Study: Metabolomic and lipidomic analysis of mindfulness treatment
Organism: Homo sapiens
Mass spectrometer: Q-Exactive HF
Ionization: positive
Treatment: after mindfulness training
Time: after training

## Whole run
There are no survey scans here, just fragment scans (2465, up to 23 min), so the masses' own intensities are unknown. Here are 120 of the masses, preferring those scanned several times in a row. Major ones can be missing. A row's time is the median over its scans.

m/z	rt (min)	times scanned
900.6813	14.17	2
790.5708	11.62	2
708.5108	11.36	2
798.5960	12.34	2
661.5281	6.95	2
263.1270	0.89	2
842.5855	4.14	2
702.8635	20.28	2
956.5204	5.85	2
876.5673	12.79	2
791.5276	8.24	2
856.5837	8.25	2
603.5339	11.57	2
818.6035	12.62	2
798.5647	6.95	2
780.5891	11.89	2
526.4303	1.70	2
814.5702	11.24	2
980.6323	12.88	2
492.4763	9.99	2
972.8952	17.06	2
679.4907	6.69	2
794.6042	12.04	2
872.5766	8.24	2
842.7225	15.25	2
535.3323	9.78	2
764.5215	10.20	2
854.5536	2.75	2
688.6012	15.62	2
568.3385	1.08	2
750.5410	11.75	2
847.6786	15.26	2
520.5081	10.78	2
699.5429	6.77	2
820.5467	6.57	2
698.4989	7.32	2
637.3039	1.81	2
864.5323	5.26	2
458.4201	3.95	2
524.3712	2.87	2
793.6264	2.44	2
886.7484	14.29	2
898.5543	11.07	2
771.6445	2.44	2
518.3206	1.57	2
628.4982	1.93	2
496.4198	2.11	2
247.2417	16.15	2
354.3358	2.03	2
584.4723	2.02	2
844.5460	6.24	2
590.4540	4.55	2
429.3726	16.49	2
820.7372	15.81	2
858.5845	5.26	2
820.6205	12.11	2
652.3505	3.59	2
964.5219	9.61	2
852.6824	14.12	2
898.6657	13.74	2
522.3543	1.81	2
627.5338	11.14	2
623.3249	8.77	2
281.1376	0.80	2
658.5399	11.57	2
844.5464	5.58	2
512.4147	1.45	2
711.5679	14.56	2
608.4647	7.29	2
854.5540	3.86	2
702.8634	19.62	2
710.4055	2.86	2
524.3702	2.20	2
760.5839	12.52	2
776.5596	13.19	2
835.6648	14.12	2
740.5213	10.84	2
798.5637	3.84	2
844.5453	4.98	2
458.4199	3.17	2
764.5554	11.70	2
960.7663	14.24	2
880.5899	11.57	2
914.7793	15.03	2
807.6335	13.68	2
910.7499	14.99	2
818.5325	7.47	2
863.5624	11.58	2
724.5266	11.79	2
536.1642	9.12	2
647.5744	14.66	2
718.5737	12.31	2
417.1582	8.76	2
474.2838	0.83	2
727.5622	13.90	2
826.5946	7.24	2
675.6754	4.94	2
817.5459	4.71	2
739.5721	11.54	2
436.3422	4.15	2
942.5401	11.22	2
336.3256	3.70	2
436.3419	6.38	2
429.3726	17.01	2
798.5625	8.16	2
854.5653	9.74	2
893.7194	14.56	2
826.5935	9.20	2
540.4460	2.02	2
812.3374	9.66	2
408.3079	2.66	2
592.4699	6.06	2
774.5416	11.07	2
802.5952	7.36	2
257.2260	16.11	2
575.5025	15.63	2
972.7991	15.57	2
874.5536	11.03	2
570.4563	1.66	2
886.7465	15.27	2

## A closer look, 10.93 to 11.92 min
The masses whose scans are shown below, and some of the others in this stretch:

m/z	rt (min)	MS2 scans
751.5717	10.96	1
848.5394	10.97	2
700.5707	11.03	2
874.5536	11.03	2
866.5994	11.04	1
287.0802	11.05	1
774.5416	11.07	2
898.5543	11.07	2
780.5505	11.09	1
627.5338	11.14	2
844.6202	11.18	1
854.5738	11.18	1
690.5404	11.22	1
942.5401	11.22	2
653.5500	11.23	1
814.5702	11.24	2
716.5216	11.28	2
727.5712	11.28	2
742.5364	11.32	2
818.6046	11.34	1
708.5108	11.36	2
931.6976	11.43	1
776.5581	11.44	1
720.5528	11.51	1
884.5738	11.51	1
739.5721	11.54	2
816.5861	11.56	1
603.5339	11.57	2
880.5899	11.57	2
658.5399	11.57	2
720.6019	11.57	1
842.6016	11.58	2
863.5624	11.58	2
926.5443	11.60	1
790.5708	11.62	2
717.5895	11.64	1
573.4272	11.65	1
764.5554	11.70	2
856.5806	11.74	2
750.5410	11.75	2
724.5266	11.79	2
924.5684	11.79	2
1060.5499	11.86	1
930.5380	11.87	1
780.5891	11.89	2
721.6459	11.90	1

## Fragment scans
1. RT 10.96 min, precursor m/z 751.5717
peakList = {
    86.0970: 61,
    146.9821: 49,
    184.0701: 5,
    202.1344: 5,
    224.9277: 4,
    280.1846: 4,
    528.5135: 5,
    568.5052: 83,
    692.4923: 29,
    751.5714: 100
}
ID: The ion is C41H81N2NaO6P+.

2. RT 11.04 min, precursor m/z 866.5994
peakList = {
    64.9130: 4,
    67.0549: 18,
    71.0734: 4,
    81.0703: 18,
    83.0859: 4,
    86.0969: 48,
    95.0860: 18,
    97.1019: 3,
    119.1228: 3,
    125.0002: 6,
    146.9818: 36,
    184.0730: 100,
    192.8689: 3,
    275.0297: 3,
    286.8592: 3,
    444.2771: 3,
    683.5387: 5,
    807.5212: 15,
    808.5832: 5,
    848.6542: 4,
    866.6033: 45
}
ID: Best ion formula, uncertain: C50H86NNaO7P+. Another ion of the same compound would help confirm this. (p = 0.57).
Peaks: 67.0549 = C5H7+ | 81.0703 = C6H9+ | 86.0969 = C5H12N+ | 95.0860 = C7H11+ | 146.9818 = C2H5NaO4P+ | 866.6033 = precursor

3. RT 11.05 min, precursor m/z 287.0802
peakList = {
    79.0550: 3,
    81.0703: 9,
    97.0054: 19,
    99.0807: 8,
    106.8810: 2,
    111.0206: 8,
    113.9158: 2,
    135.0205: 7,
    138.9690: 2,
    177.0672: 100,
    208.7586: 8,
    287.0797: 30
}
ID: Tentatively CCC1(COP(C)(=O)OC)COP(C)(=O)OC1 or a related isomer (C9H20O6P2, [M+H]+). (p = 0.53).
Possible structures for C9H20O6P2 [M+H]+ (probability): 0.46 CCC1(COP(C)(=O)OC)COP(C)(=O)OC1 | 0.54 none of these
Peaks: 81.0703 = C6H9+ | 97.0054 = CH6O3P+ | 99.0807 = C6H11O+ | 111.0206 = C2H8O3P+ | 135.0205 = C4H8O3P+ | 177.0672 = C7H14O3P+ | 287.0797 = precursor

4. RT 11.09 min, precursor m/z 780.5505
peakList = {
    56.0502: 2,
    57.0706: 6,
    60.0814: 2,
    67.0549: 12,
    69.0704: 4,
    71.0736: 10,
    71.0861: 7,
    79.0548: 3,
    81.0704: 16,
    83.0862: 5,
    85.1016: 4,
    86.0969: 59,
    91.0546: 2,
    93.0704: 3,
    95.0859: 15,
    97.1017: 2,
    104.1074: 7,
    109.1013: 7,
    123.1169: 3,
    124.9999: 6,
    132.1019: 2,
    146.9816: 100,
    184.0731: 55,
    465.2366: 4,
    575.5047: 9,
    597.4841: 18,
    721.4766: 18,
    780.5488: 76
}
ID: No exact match. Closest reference: PC 34:1 ([M+Na]+ 782.5670), shifted by -2.0157 (-H2). (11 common, 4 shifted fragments) Formula C42H80NO8P, [M+Na]+. The scaffold is a hypothesis.
Peaks: 69.0704 = C5H9+ | 71.0861 = C5H11+ | 79.0548 = C6H7+ | 81.0704 = C6H9+ | 83.0862 = C6H11+ | 86.0969 = C5H12N+ | 93.0704 = C7H9+ | 95.0859 = C7H11+ | 97.1017 = C7H13+ | 109.1013 = C8H13+ | 123.1169 = C9H15+ | 146.9816 = C2H5NaO4P+ | 780.5488 = precursor

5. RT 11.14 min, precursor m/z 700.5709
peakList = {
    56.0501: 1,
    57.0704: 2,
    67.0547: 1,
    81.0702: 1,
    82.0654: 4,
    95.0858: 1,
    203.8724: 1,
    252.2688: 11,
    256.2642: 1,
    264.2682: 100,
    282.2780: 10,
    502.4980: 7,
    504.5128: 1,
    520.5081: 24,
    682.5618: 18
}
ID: HexCer 18:1;O2/16:0, C40H77NO8, [M+H]+; hexosylceramide by its class-specific fragments.
Peaks: 82.0654 = C5H8N+ | 252.2688 = C17H34N+ | 264.2682 = C18H34N+ | 502.4980 = C34H64NO+ | 520.5081 = C34H66NO2+ | 682.5618 = C40H76NO7+

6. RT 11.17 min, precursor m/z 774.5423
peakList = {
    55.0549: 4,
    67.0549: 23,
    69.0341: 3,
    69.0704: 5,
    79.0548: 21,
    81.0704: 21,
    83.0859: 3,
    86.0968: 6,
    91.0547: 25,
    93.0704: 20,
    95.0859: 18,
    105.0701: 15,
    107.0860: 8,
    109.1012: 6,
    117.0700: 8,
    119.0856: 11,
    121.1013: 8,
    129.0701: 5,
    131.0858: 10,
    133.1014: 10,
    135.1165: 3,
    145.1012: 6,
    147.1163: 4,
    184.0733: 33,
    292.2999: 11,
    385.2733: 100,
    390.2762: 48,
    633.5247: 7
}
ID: The ion is C45H77NO7P+. (p = 0.94). Class: Glycerophospholipids.
Peaks: 55.0549 = C4H7+ | 67.0549 = C5H7+ | 69.0704 = C5H9+ | 79.0548 = C6H7+ | 81.0704 = C6H9+ | 86.0968 = C5H12N+ | 91.0547 = C7H7+ | 93.0704 = C7H9+ | 95.0859 = C7H11+ | 105.0701 = C8H9+ | 107.0860 = C8H11+ | 109.1012 = C8H13+ | 117.0700 = C9H9+ | 119.0856 = C9H11+ | 121.1013 = C9H13+ | 129.0701 = C10H9+ | 131.0858 = C10H11+ | 133.1014 = C10H13+ | 145.1012 = C11H13+ | 184.0733 = C5H15NO4P+ | 292.2999 = C20H38N+ | 390.2762 = C20H41NO4P+

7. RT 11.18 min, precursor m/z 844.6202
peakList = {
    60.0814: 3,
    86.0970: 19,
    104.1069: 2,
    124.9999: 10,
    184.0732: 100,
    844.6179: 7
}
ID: Lipid: PC O-42:8 (C50H86NO7P, [M+H]+).
Peaks: 86.0970 = C5H12N+ | 124.9999 = C2H6O4P+ | 184.0732 = C5H15NO4P+ | 844.6179 = precursor

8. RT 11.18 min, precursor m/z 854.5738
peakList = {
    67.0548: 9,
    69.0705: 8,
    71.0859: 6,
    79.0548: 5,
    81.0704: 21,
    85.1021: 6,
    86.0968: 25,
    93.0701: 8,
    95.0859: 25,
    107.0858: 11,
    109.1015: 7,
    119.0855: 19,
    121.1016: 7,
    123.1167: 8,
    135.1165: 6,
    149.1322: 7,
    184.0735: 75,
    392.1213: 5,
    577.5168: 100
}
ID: The ion is C43H85NO13P+. (p = 0.95). Class: Glycerophospholipids. This scan alone may not settle the call.
Peaks: 67.0548 = C5H7+ | 69.0705 = C5H9+ | 71.0859 = C5H11+ | 79.0548 = C6H7+ | 81.0704 = C6H9+ | 85.1021 = C6H13+ | 93.0701 = C7H9+ | 95.0859 = C7H11+ | 107.0858 = C8H11+ | 109.1015 = C8H13+ | 119.0855 = C9H11+ | 121.1016 = C9H13+ | 123.1167 = C9H15+ | 135.1165 = C10H15+ | 149.1322 = C11H17+ | 184.0735 = C5H15NO4P+

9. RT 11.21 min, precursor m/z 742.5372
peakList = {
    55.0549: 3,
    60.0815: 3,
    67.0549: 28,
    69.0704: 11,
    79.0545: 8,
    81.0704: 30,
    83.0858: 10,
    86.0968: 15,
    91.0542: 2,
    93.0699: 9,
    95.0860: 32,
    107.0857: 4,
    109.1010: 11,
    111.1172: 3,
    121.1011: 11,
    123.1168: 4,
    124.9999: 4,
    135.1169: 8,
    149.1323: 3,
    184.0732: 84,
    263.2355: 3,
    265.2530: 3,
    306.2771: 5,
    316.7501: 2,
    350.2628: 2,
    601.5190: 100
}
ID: The ion is C41H77NO8P+. (p = 1.00). Class: Glycerophospholipids.
Peaks: 67.0549 = C5H7+ | 69.0704 = C5H9+ | 79.0545 = C6H7+ | 81.0704 = C6H9+ | 83.0858 = C6H11+ | 86.0968 = C5H12N+ | 93.0699 = C7H9+ | 95.0860 = C7H11+ | 109.1010 = C8H13+ | 121.1011 = C9H13+ | 124.9999 = C2H6O4P+ | 135.1169 = C10H15+ | 184.0732 = C5H15NO4P+ | 601.5190 = C39H69O4+

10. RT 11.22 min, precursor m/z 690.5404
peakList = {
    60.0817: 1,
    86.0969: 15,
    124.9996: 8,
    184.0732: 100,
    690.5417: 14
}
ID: The ion is C38H77NO7P+. (p = 0.99).
Peaks: 86.0969 = C5H12N+ | 124.9996 = C2H6O4P+ | 184.0732 = C5H15NO4P+ | 690.5417 = precursor

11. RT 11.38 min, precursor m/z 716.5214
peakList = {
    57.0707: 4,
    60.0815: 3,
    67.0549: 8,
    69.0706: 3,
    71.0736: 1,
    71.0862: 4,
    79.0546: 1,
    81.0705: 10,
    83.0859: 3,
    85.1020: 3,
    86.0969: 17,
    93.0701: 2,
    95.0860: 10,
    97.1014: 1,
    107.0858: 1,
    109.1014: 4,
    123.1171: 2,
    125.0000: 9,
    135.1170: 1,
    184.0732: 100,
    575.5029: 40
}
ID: The ion is C39H75NO8P+. (p = 0.99). Class: Glycerophospholipids.
Peaks: 57.0707 = C4H9+ | 67.0549 = C5H7+ | 81.0705 = C6H9+ | 86.0969 = C5H12N+ | 95.0860 = C7H11+ | 109.1014 = C8H13+ | 125.0000 = C2H6O4P+ | 184.0732 = C5H15NO4P+ | 575.5029 = C37H67O4+

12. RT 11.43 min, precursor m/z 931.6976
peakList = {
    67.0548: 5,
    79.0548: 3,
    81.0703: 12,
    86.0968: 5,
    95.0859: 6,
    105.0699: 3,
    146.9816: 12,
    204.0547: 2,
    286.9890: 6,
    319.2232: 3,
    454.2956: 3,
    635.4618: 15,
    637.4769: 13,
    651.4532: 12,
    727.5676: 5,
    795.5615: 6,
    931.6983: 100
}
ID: By mass alone: 105.0699 C8H9+, 95.0859 C7H11+, 86.0968 C5H12N+, 81.0703 C6H9+, 79.0548 C6H7+, 67.0548 C5H7+. Commonly read as 86.0968 (leucine or isoleucine immonium), though other structures fit.

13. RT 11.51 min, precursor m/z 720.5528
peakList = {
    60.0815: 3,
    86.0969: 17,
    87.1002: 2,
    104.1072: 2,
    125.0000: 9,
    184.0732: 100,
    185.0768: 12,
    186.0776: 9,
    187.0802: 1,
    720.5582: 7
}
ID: Fragments are those of a phosphatidylcholine. Mass fits PC 31:0, C39H78NO8P, as [M+H]+.
Peaks: 86.0969 = C5H12N+ | 125.0000 = C2H6O4P+ | 184.0732 = C5H15NO4P+ | 720.5582 = precursor

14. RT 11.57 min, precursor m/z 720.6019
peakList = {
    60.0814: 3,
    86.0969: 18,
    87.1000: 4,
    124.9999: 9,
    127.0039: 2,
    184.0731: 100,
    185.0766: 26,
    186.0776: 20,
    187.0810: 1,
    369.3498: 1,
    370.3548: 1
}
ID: Ranked ion formulas (unconfirmed): C39H83N3O6P+, score 0.08. By mass alone: 86.0969 C5H12N+.

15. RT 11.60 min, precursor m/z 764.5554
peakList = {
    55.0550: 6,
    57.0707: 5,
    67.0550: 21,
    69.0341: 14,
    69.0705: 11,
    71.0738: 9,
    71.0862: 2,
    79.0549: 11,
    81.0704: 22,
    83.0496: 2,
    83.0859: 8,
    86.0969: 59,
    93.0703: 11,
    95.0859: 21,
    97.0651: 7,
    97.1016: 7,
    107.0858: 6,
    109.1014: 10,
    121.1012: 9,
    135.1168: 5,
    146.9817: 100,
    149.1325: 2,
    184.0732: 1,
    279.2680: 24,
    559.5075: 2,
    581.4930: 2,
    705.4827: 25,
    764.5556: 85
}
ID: The ion is C42H80NNaO7P+. (p = 0.93). Class: Glycerophospholipids.
Peaks: 55.0550 = C4H7+ | 57.0707 = C4H9+ | 67.0550 = C5H7+ | 69.0341 = C4H5O+ | 69.0705 = C5H9+ | 79.0549 = C6H7+ | 81.0704 = C6H9+ | 83.0859 = C6H11+ | 86.0969 = C5H12N+ | 93.0703 = C7H9+ | 95.0859 = C7H11+ | 97.0651 = C6H9O+ | 97.1016 = C7H13+ | 107.0858 = C8H11+ | 109.1014 = C8H13+ | 121.1012 = C9H13+ | 135.1168 = C10H15+ | 146.9817 = C2H5NaO4P+ | 279.2680 = C19H35O+ | 705.4827 = C39H71NaO7P+ | 764.5556 = precursor

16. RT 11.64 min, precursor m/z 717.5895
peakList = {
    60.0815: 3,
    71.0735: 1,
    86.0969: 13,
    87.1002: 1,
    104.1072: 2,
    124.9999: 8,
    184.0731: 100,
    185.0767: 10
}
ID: Lipid: SM 35:1;O2 (C40H81N2O6P, [M+H]+).
Peaks: 86.0969 = C5H12N+ | 124.9999 = C2H6O4P+ | 184.0731 = C5H15NO4P+

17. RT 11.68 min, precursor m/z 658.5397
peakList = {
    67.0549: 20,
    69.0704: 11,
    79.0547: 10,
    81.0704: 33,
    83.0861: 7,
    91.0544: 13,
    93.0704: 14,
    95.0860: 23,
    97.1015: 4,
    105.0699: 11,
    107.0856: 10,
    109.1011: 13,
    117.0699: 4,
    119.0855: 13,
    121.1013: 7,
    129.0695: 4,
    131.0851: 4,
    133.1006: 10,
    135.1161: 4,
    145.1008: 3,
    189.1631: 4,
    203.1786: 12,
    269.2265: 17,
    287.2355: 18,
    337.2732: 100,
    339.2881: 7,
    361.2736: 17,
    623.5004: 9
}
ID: Likely formula C41H68O5 ([M+NH4]+, ion C41H72NO5+). (p = 0.99).
Peaks: 67.0549 = C5H7+ | 69.0704 = C5H9+ | 79.0547 = C6H7+ | 81.0704 = C6H9+ | 83.0861 = C6H11+ | 91.0544 = C7H7+ | 93.0704 = C7H9+ | 95.0860 = C7H11+ | 105.0699 = C8H9+ | 107.0856 = C8H11+ | 109.1011 = C8H13+ | 119.0855 = C9H11+ | 121.1013 = C9H13+ | 131.0851 = C10H11+ | 133.1006 = C10H13+ | 269.2265 = C20H29+ | 337.2732 = C21H37O3+ | 361.2736 = C23H37O3+

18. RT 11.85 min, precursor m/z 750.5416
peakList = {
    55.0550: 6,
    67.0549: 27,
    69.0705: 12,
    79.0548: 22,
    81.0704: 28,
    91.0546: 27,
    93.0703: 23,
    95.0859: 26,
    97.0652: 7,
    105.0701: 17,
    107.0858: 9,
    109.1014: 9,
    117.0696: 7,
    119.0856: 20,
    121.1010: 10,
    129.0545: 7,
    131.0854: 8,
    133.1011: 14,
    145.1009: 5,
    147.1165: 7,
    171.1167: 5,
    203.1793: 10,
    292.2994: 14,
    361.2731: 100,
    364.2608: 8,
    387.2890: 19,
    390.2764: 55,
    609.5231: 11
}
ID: [M+H]+ of C43H76NO7P. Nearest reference: PE O-38:6; the fit is partial.
Peaks: 67.0549 = C5H7+ | 79.0548 = C6H7+ | 81.0704 = C6H9+ | 91.0546 = C7H7+ | 93.0703 = C7H9+ | 95.0859 = C7H11+ | 97.0652 = C6H9O+ | 105.0701 = C8H9+ | 107.0858 = C8H11+ | 109.1014 = C8H13+ | 117.0696 = C9H9+ | 119.0856 = C9H11+ | 121.1010 = C9H13+ | 129.0545 = C6H9O3+ | 131.0854 = C10H11+ | 133.1011 = C10H13+ | 145.1009 = C11H13+ | 203.1793 = C15H23+ | 292.2994 = C20H38N+ | 361.2731 = C23H37O3+ | 364.2608 = C18H39NO4P+ | 387.2890 = C25H39O3+ | 390.2764 = C20H41NO4P+

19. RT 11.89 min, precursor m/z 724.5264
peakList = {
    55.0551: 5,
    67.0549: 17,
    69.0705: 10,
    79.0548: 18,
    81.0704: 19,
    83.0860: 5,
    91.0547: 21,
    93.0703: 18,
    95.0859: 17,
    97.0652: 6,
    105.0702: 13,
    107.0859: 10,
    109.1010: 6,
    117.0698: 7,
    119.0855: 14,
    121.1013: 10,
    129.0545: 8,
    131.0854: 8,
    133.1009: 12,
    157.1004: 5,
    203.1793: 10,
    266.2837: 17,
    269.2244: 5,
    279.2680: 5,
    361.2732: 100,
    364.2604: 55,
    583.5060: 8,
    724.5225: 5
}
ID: The ion is C41H75NO7P+. (p = 1.00).
Peaks: 55.0551 = C4H7+ | 67.0549 = C5H7+ | 69.0705 = C5H9+ | 79.0548 = C6H7+ | 81.0704 = C6H9+ | 83.0860 = C6H11+ | 91.0547 = C7H7+ | 93.0703 = C7H9+ | 95.0859 = C7H11+ | 97.0652 = C6H9O+ | 105.0702 = C8H9+ | 107.0859 = C8H11+ | 109.1010 = C8H13+ | 117.0698 = C9H9+ | 119.0855 = C9H11+ | 121.1013 = C9H13+ | 129.0545 = C6H9O3+ | 131.0854 = C10H11+ | 133.1009 = C10H13+ | 203.1793 = C15H23+ | 279.2680 = C19H35O+ | 361.2732 = C23H37O3+ | 364.2604 = C22H36O4+• | 724.5225 = precursor

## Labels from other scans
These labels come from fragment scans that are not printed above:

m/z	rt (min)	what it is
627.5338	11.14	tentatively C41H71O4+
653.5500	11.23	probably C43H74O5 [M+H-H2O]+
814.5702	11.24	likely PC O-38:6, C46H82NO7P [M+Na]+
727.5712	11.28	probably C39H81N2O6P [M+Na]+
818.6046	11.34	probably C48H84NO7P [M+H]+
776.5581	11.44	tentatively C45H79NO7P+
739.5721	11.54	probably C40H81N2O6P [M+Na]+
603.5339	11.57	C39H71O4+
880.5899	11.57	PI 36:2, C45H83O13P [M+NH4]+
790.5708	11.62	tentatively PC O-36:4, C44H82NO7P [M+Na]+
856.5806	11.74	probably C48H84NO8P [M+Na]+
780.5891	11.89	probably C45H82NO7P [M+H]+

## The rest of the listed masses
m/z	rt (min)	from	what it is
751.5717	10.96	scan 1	probably C41H81N2NaO6P+
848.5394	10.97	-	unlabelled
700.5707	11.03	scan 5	HexCer 18:1;O2/16:0, C40H77NO8 [M+H]+
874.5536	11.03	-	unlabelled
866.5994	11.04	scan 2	tentatively C50H86NNaO7P+
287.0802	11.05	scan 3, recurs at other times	tentatively CCC1(COP(C)(=O)OC)COP(C)(=O)OC1 or an isomer, C9H20O6P2 [M+H]+, usually a lab contaminant (perhaps background, or a peak's tail)
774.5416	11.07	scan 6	C45H77NO7P+
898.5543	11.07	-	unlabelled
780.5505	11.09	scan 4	probably C42H80NO8P [M+Na]+
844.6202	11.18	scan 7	PC O-42:8, C50H86NO7P [M+H]+
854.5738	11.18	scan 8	probably C43H85NO13P+
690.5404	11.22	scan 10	C38H77NO7P+
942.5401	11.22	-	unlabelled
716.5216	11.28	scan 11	C39H75NO8P+
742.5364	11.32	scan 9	C41H77NO8P+
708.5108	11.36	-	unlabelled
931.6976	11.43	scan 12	unlabelled
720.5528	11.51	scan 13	PC 31:0, C39H78NO8P [M+H]+
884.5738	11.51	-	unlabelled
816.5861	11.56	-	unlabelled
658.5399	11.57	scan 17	probably C41H68O5 [M+NH4]+
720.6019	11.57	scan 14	unlabelled
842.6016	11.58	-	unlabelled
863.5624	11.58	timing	probably [M+H]+ of the molecule that gives 880.5899 (PI 36:2)
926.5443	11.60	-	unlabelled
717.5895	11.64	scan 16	SM 35:1;O2, C40H81N2O6P [M+H]+
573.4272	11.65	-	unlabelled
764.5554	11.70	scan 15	C42H80NNaO7P+
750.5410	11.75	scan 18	tentatively PE O-38:6 or an isomer, C43H76NO7P [M+H]+
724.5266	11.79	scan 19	C41H75NO7P+
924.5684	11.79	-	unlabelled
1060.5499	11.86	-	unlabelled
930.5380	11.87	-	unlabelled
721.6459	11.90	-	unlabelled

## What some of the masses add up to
- At 11.57 min, 2 masses probably come from one molecule, PI 36:2 (C45H83O13P): 880.5899 [M+NH4]+ and 863.5624 [M+H]+.